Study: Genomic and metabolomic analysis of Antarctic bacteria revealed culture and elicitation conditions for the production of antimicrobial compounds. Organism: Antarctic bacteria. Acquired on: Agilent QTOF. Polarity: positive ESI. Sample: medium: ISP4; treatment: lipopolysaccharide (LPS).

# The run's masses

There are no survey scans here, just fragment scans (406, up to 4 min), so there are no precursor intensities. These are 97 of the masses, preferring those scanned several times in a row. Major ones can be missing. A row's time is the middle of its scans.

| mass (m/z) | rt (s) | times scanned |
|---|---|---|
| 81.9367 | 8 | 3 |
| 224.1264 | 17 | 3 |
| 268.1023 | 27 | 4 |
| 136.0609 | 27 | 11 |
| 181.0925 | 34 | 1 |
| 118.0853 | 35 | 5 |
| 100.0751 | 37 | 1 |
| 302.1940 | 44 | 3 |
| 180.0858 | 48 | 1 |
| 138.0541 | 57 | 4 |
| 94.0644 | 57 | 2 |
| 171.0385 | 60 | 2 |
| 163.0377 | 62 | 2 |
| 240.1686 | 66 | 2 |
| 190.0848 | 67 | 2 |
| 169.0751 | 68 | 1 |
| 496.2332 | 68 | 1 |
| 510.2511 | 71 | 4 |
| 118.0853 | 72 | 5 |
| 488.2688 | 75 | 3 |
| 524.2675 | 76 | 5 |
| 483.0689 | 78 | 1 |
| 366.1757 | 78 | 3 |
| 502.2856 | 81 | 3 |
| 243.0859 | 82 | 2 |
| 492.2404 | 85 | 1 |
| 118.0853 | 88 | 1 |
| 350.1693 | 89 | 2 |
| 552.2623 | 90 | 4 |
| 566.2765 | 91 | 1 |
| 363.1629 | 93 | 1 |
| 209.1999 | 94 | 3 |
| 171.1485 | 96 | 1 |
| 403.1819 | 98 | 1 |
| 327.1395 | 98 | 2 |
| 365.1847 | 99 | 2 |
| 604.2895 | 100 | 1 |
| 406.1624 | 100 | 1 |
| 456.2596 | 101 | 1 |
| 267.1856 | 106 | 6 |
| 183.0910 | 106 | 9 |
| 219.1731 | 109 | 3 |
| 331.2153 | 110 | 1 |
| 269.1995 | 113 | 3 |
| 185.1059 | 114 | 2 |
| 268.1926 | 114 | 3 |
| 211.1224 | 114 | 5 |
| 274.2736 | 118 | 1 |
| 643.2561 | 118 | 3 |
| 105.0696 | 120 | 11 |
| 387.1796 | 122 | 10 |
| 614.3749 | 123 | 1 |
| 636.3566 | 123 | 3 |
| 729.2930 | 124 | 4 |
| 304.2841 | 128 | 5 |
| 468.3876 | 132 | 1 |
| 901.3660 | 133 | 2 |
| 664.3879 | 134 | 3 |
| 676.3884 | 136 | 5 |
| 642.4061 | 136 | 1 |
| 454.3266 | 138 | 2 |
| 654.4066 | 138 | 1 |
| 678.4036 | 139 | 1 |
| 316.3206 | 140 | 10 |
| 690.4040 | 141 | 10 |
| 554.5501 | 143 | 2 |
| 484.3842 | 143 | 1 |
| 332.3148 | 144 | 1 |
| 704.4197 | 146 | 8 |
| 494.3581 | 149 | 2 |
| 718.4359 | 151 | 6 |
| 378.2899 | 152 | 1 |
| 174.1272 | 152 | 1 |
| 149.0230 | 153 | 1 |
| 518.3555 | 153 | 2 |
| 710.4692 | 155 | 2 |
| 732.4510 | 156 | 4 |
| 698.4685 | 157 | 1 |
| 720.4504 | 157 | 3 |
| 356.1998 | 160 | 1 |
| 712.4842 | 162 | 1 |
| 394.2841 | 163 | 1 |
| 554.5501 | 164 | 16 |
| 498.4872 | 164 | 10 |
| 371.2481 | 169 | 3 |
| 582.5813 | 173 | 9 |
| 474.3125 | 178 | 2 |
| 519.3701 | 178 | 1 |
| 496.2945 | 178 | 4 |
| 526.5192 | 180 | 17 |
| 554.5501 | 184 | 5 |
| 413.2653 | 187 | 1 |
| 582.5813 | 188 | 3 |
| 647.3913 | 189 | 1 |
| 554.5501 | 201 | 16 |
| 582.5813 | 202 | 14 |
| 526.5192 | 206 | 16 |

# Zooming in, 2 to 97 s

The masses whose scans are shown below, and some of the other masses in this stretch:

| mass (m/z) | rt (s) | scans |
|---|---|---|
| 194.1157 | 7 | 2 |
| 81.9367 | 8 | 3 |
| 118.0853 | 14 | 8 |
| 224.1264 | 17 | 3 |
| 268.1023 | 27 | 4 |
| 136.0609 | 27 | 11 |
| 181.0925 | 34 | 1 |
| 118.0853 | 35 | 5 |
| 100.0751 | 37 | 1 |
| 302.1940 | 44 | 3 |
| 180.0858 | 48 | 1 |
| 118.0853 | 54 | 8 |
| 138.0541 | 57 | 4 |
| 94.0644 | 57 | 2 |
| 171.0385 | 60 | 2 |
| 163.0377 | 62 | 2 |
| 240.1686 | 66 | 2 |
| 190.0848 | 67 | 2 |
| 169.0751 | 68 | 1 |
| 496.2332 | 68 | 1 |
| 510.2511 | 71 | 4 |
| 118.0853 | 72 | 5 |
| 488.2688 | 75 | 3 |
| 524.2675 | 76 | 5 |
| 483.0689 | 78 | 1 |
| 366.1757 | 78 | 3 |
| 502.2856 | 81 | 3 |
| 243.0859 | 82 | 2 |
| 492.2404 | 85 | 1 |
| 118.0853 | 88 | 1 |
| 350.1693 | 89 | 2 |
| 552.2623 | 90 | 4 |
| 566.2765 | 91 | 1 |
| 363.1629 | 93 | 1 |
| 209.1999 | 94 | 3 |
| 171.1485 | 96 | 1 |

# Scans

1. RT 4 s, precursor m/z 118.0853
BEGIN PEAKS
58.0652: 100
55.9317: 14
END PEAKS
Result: Composition C5H12NO2+; not identified further. Class: Carboxylic acids and derivatives.
Fragment ions:
  58.0652: C3H8N+ loss of C2H4O2

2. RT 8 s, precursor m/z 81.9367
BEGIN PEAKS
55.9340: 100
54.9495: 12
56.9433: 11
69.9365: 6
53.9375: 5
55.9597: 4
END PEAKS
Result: Likely inorganic or metal-containing ion.

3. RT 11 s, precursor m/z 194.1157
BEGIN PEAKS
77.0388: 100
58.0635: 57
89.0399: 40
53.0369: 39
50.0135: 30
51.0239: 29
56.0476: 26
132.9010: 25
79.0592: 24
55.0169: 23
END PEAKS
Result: Likely formula C11H15NO2 ([M+H]+, ion C11H16NO2+).
Fragment ions:
  89.0399: C7H5+
  77.0388: C6H5+
  58.0635: C3H8N+
  55.0169: C3H3O+
  53.0369: C4H5+
  51.0239: C4H3+

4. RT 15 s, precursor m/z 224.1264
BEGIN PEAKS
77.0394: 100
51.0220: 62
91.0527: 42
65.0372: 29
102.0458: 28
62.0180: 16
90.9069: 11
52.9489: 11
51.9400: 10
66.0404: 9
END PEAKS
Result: Composition C12H18NO3+; not identified further. This scan alone may not settle the call.
Fragment ions:
  91.0527: C7H7+
  77.0394: C6H5+
  65.0372: C5H5+
  51.0220: C4H3+

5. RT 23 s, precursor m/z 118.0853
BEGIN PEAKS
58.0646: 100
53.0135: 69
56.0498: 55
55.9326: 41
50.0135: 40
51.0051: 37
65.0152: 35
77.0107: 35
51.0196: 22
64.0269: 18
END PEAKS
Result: Best ion formula, uncertain: C5H12NO2+. Much of the strong signal is not assigned to this ion.

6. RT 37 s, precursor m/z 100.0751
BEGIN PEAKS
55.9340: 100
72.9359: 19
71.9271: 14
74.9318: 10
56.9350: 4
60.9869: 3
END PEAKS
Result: Best ion formula, uncertain: C5H10NO+. Much of the strong signal is not assigned to this ion.

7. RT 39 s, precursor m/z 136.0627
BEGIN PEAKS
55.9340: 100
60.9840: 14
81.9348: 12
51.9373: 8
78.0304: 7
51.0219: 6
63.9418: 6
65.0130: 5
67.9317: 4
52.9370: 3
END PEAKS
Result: Best ion formula, uncertain: C5H6N5+. Much of the strong signal is not assigned to this ion.

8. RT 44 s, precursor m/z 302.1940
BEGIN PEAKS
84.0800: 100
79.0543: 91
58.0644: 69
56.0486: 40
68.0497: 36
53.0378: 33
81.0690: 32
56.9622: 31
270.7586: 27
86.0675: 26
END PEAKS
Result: Likely formula C15H27NO5 ([M+H]+, ion C15H28NO5+).
Fragment ions:
  84.0800: C5H10N+
  81.0690: C6H9+
  79.0543: C6H7+
  68.0497: C4H6N+
  58.0644: C3H8N+
  56.0486: C3H6N+
  53.0378: C4H5+
Chance of each structure for C15H27NO5 [M+H]+:
  CC1(C)CC(OC(=O)CCC(=O)O)CC(C)(C)N1CCO, p=11%
  CC1(C)CC(O)CC(C)(C)N1CCOC(=O)CCC(=O)O, p=4%
  not listed, p=85%

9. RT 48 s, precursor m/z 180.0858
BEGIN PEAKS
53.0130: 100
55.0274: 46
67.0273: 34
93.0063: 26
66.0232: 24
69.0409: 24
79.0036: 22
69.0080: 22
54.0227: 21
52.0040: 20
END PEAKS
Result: Likely formula C7H9N5O ([M+H]+, ion C7H10N5O+).
Fragment ions:
  69.0080: C2HN2O+
  67.0273: C3H3N2+
  55.0274: C2H3N2+
  53.0130: C2HN2+
Chance of each structure:
  7-Ethyl-guanine, CC[n+]1c[nH]c2nc(N)[nH]c(=O)c21 as [M+H]+, p=11%
  CN(C)c1nc2nc[nH]c2c(=O)[nH]1 as [M+H]+, p=10%
  N2-Ethyl-guanine, CCNc1nc2nc[nH]c2c(=O)[nH]1 as [M+H]+, p=3%
  2-amino-9-ethyl-1,7-dihydropurin-9-ium-6-one, CC[n+]1c[nH]c2c(=O)[nH]c(N)nc21 as [M+H]+, p=3%
  not listed, p=73%

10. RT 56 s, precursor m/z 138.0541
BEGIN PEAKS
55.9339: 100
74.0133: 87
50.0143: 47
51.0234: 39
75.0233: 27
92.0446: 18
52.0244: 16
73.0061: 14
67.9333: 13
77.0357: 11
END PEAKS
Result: Best ion formula, uncertain: C7H8NO2+.
Fragment ions:
  51.0234: C4H3+ loss of C3H5NO2

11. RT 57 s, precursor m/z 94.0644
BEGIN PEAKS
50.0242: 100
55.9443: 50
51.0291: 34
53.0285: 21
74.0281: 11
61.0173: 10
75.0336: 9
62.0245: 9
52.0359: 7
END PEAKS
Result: Composition C6H8N+; not identified further. Much of the strong signal is not assigned to this ion.

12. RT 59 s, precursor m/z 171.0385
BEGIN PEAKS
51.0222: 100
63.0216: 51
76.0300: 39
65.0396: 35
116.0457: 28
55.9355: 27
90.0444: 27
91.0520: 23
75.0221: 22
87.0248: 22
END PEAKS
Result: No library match. Tentative formulas, best first: C6H7N2O4+ 0.62. The first would be C6H6N2O4 as [M+H]+. Assuming C6H7N2O4+: fragment formulas: 65.0396 C5H5+, 63.0216 C5H3+, 51.0222 C4H3+.

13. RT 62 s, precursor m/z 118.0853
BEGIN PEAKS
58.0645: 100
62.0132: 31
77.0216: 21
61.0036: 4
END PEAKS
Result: Composition C5H12NO2+; not identified further. This scan alone may not settle the call.
Fragment ions:
  58.0645: C3H8N+ loss of C2H4O2

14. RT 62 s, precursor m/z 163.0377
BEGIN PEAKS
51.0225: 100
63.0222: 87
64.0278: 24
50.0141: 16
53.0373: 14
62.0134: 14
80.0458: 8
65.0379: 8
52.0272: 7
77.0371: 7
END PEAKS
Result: Best ion formula, uncertain: C9H7O3+.
Fragment ions:
  77.0371: C6H5+ loss of C3H2O3
  65.0379: C5H5+ loss of C4H2O3
  63.0222: C5H3+
  51.0225: C4H3+

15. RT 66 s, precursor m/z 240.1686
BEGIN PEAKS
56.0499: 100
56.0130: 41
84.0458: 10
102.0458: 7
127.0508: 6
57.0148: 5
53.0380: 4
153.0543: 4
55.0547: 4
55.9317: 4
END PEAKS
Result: Best ion formula, uncertain: C12H22N3O2+. This scan alone may not settle the call.
Fragment ions:
  127.0508: C5H7N2O2+
  56.0499: C3H6N+
  56.0130: C2H2NO+
  55.0547: C4H7+
  53.0380: C4H5+

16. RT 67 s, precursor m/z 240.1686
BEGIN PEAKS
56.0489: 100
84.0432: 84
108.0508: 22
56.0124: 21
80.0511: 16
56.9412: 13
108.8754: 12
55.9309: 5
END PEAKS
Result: Best ion formula, uncertain: C12H22N3O2+. This scan alone may not settle the call.
Fragment ions:
  84.0432: C4H6NO+
  56.0489: C3H6N+
  56.0124: C2H2NO+

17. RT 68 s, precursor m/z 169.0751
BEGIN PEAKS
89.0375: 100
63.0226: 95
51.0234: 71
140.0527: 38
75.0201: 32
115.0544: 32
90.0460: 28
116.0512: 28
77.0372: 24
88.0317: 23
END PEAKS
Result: [M+H]+ of C11H8N2; best candidate, uncertain: Norharman, c1ccc2c(c1)[nH]c1cnccc12.
Fragment ions:
  115.0544: C9H7+ loss of C2H2N2
  89.0375: C7H5+ loss of C4H4N2
  77.0372: C6H5+ loss of C5H4N2
  63.0226: C5H3+
  51.0234: C4H3+
Chance of each structure for C11H8N2 [M+H]+:
  Norharman, c1ccc2c(c1)[nH]c1cnccc12, p=52%
  C1=Cc2c[nH]c3cccc(c23)C=N1, p=4%
  not listed, p=44%

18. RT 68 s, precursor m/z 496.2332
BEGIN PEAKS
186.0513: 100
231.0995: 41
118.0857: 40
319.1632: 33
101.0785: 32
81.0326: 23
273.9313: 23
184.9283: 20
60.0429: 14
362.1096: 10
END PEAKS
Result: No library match. No formula scored well. Low-mass fragments fit 118.0857 C5H12NO2+, 60.0429 C2H6NO+.

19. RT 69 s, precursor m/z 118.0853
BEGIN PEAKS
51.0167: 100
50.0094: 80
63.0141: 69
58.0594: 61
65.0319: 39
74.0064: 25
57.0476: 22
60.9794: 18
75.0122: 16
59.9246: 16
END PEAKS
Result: Composition C5H12NO2+; not identified further. This scan alone may not settle the call. Much of the strong signal is not assigned to this ion.

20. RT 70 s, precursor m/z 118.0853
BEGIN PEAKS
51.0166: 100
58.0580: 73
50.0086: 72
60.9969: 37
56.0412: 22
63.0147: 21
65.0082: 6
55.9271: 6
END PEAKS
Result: Composition C5H12NO2+; not identified further. This scan alone may not settle the call. Much of the strong signal is not assigned to this ion.

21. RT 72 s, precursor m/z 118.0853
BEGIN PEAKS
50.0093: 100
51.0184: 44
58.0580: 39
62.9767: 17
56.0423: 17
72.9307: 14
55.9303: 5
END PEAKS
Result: Composition C5H12NO2+; not identified further. This scan alone may not settle the call. Much of the strong signal is not assigned to this ion.

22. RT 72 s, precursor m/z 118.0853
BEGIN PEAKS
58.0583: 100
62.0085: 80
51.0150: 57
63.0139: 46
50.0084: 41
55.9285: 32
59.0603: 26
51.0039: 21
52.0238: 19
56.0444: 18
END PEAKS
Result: Composition C5H12NO2+; not identified further. Much of the strong signal is not assigned to this ion.

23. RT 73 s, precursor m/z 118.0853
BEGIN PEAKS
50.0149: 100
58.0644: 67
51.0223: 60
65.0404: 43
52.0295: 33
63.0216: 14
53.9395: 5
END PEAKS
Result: Best ion formula, uncertain: C5H12NO2+.
Fragment ions:
  58.0644: C3H8N+ loss of C2H4O2
  51.0223: C4H3+

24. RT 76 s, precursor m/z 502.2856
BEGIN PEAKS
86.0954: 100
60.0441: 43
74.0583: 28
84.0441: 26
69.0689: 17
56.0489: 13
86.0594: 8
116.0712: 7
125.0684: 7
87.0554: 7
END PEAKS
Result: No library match. No formula scored well. Low-mass fragments fit 116.0712 C5H10NO2+, 87.0554 C3H7N2O+, 86.0954 C5H12N+, 86.0594 C4H8NO+, 74.0583 C3H8NO+, 69.0689 C5H9+, 60.0441 C2H6NO+, 56.0489 C3H6N+. Often a marker: 86.0954 (leucine or isoleucine immonium); isomers are possible.

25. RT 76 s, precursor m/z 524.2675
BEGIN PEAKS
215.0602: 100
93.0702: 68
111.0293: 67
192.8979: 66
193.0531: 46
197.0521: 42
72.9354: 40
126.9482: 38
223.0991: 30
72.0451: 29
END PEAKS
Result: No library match. No formula scored well. Low-mass fragments fit 93.0702 C7H9+, 72.0451 C3H6NO+.

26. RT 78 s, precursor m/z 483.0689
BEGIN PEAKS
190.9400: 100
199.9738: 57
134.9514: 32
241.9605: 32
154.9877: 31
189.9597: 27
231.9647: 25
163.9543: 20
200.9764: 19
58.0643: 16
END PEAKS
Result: Likely inorganic or metal-containing ion. This scan alone may not settle the call.

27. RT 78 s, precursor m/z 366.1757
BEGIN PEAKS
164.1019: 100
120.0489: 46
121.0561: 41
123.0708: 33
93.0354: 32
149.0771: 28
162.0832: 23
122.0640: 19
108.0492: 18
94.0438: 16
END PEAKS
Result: Best ion formula, uncertain: C16H24N5O5+. This scan alone may not settle the call. Much of the strong signal is not assigned to this ion.

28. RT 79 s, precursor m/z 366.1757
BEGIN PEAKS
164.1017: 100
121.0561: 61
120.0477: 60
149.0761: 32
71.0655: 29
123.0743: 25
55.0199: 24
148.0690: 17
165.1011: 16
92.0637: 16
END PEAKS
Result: Best ion formula, uncertain: C16H24N5O5+. This scan alone may not settle the call. Much of the strong signal is not assigned to this ion.

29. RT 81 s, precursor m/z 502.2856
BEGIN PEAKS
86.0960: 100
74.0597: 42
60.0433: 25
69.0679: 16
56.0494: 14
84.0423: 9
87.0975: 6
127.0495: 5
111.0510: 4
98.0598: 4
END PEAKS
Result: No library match. No formula scored well. Low-mass fragments fit 86.0960 C5H12N+, 74.0597 C3H8NO+, 60.0433 C2H6NO+, 56.0494 C3H6N+. Often a marker: 86.0960 (leucine or isoleucine immonium); isomers are possible.

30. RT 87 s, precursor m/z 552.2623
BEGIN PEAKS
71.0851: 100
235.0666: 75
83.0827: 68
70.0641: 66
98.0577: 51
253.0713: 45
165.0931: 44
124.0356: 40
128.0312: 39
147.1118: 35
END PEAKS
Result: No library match. No formula scored well. Low-mass fragments fit 71.0851 C5H11+, 70.0641 C4H8N+. Often a marker: 70.0641 (proline immonium); isomers are possible.

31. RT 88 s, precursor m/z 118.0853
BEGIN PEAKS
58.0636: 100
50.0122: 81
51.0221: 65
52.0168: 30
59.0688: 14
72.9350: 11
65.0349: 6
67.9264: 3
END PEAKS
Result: Best ion formula, uncertain: C5H12NO2+.
Fragment ions:
  58.0636: C3H8N+ loss of C2H4O2
  52.0168: C3H2N+
  51.0221: C4H3+

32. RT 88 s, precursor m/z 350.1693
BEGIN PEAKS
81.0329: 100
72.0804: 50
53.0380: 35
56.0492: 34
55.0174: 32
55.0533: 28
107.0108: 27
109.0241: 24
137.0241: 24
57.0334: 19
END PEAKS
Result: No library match. Tentative formulas, best first: C17H24N3O5+ 0.17. Low-mass fragments fit 72.0804 C4H10N+, 57.0334 C3H5O+, 56.0492 C3H6N+, 55.0533 C4H7+, 55.0174 C3H3O+.

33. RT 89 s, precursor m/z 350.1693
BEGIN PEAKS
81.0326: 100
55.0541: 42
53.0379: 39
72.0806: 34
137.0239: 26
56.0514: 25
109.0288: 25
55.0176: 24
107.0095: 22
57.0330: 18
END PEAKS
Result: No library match. Tentative formulas, best first: C17H24N3O5+ 0.18. Low-mass fragments fit 72.0806 C4H10N+, 57.0330 C3H5O+, 55.0541 C4H7+, 55.0176 C3H3O+.

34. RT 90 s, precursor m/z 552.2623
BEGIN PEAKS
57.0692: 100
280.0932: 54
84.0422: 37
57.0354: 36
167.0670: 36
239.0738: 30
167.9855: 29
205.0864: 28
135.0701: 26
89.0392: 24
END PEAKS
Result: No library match. No formula scored well. Low-mass fragments fit 57.0692 C4H9+.

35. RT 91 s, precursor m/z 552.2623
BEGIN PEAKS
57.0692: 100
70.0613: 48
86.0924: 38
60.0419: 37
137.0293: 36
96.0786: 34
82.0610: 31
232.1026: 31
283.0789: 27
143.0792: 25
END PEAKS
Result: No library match. No formula scored well. Low-mass fragments fit 57.0692 C4H9+.

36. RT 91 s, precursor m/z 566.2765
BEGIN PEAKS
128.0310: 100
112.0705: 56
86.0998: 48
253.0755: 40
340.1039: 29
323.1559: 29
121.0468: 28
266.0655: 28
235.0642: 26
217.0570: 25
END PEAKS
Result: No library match. No formula scored well.

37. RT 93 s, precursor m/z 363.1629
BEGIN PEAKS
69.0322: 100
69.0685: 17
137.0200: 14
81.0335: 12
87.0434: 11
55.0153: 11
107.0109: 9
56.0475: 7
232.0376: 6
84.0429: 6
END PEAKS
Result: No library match. No formula scored well. Low-mass fragments fit 87.0434 C4H7O2+, 69.0685 C5H9+.

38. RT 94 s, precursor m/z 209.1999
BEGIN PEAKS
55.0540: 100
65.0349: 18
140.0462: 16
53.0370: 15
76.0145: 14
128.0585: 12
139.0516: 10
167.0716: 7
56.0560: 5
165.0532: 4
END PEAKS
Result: Composition C13H25N2+; not identified further. This scan alone may not settle the call.
Fragment ions:
  55.0540: C4H7+
  53.0370: C4H5+
Chance of each structure for C13H24N2 [M+H]+:
  N,N'-dicyclohexylmethanimidamide, C(=NC1CCCCC1)NC1CCCCC1, p=13%
  not listed, p=87%

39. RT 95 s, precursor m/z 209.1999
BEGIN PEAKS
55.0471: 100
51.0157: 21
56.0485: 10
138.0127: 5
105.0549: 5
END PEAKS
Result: Best ion formula, uncertain: C13H25N2+. This scan alone may not settle the call. Much of the strong signal is not assigned to this ion.

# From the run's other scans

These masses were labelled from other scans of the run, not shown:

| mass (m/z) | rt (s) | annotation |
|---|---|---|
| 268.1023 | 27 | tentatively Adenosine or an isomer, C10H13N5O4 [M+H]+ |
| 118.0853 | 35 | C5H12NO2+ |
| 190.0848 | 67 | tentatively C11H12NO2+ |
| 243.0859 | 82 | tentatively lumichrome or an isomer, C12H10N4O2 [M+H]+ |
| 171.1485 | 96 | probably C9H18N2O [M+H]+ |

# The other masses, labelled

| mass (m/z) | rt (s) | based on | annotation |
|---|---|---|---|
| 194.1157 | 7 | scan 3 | probably C11H15NO2 [M+H]+ |
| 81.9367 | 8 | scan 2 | probably an inorganic or metal-containing ion |
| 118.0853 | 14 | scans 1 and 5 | C5H12NO2+ |
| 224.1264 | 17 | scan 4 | probably C12H18NO3+ |
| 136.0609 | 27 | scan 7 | tentatively C5H6N5+ (the spectrum may be mixed) |
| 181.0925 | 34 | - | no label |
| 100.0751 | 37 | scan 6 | tentatively C5H10NO+ (the spectrum may be mixed) |
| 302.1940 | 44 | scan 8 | probably C15H27NO5 [M+H]+ |
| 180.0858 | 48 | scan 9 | probably C7H9N5O [M+H]+ |
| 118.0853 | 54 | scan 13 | probably C5H12NO2+ |
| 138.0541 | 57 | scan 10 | tentatively C7H8NO2+ |
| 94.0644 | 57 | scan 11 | probably C6H8N+ (the spectrum may be mixed) |
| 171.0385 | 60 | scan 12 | no label |
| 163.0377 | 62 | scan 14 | tentatively C9H7O3+ |
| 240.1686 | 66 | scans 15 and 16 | tentatively C12H22N3O2+ |
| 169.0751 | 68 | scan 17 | tentatively Norharman, C11H8N2 [M+H]+ |
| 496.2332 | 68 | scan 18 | no label |
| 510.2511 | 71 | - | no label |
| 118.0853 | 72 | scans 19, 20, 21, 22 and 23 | probably C5H12NO2+ (the spectrum may be mixed) |
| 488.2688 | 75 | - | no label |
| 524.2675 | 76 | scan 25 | no label |
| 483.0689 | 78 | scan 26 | probably an inorganic or metal-containing ion |
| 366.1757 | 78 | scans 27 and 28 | tentatively C16H24N5O5+ (the spectrum may be mixed) |
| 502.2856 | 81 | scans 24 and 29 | no label |
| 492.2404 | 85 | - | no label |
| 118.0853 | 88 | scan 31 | tentatively C5H12NO2+ |
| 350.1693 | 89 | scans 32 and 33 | no label |
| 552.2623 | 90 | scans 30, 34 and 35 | no label |
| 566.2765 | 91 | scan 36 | no label |
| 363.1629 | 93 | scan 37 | no label |
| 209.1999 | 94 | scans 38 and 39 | probably C13H25N2+ |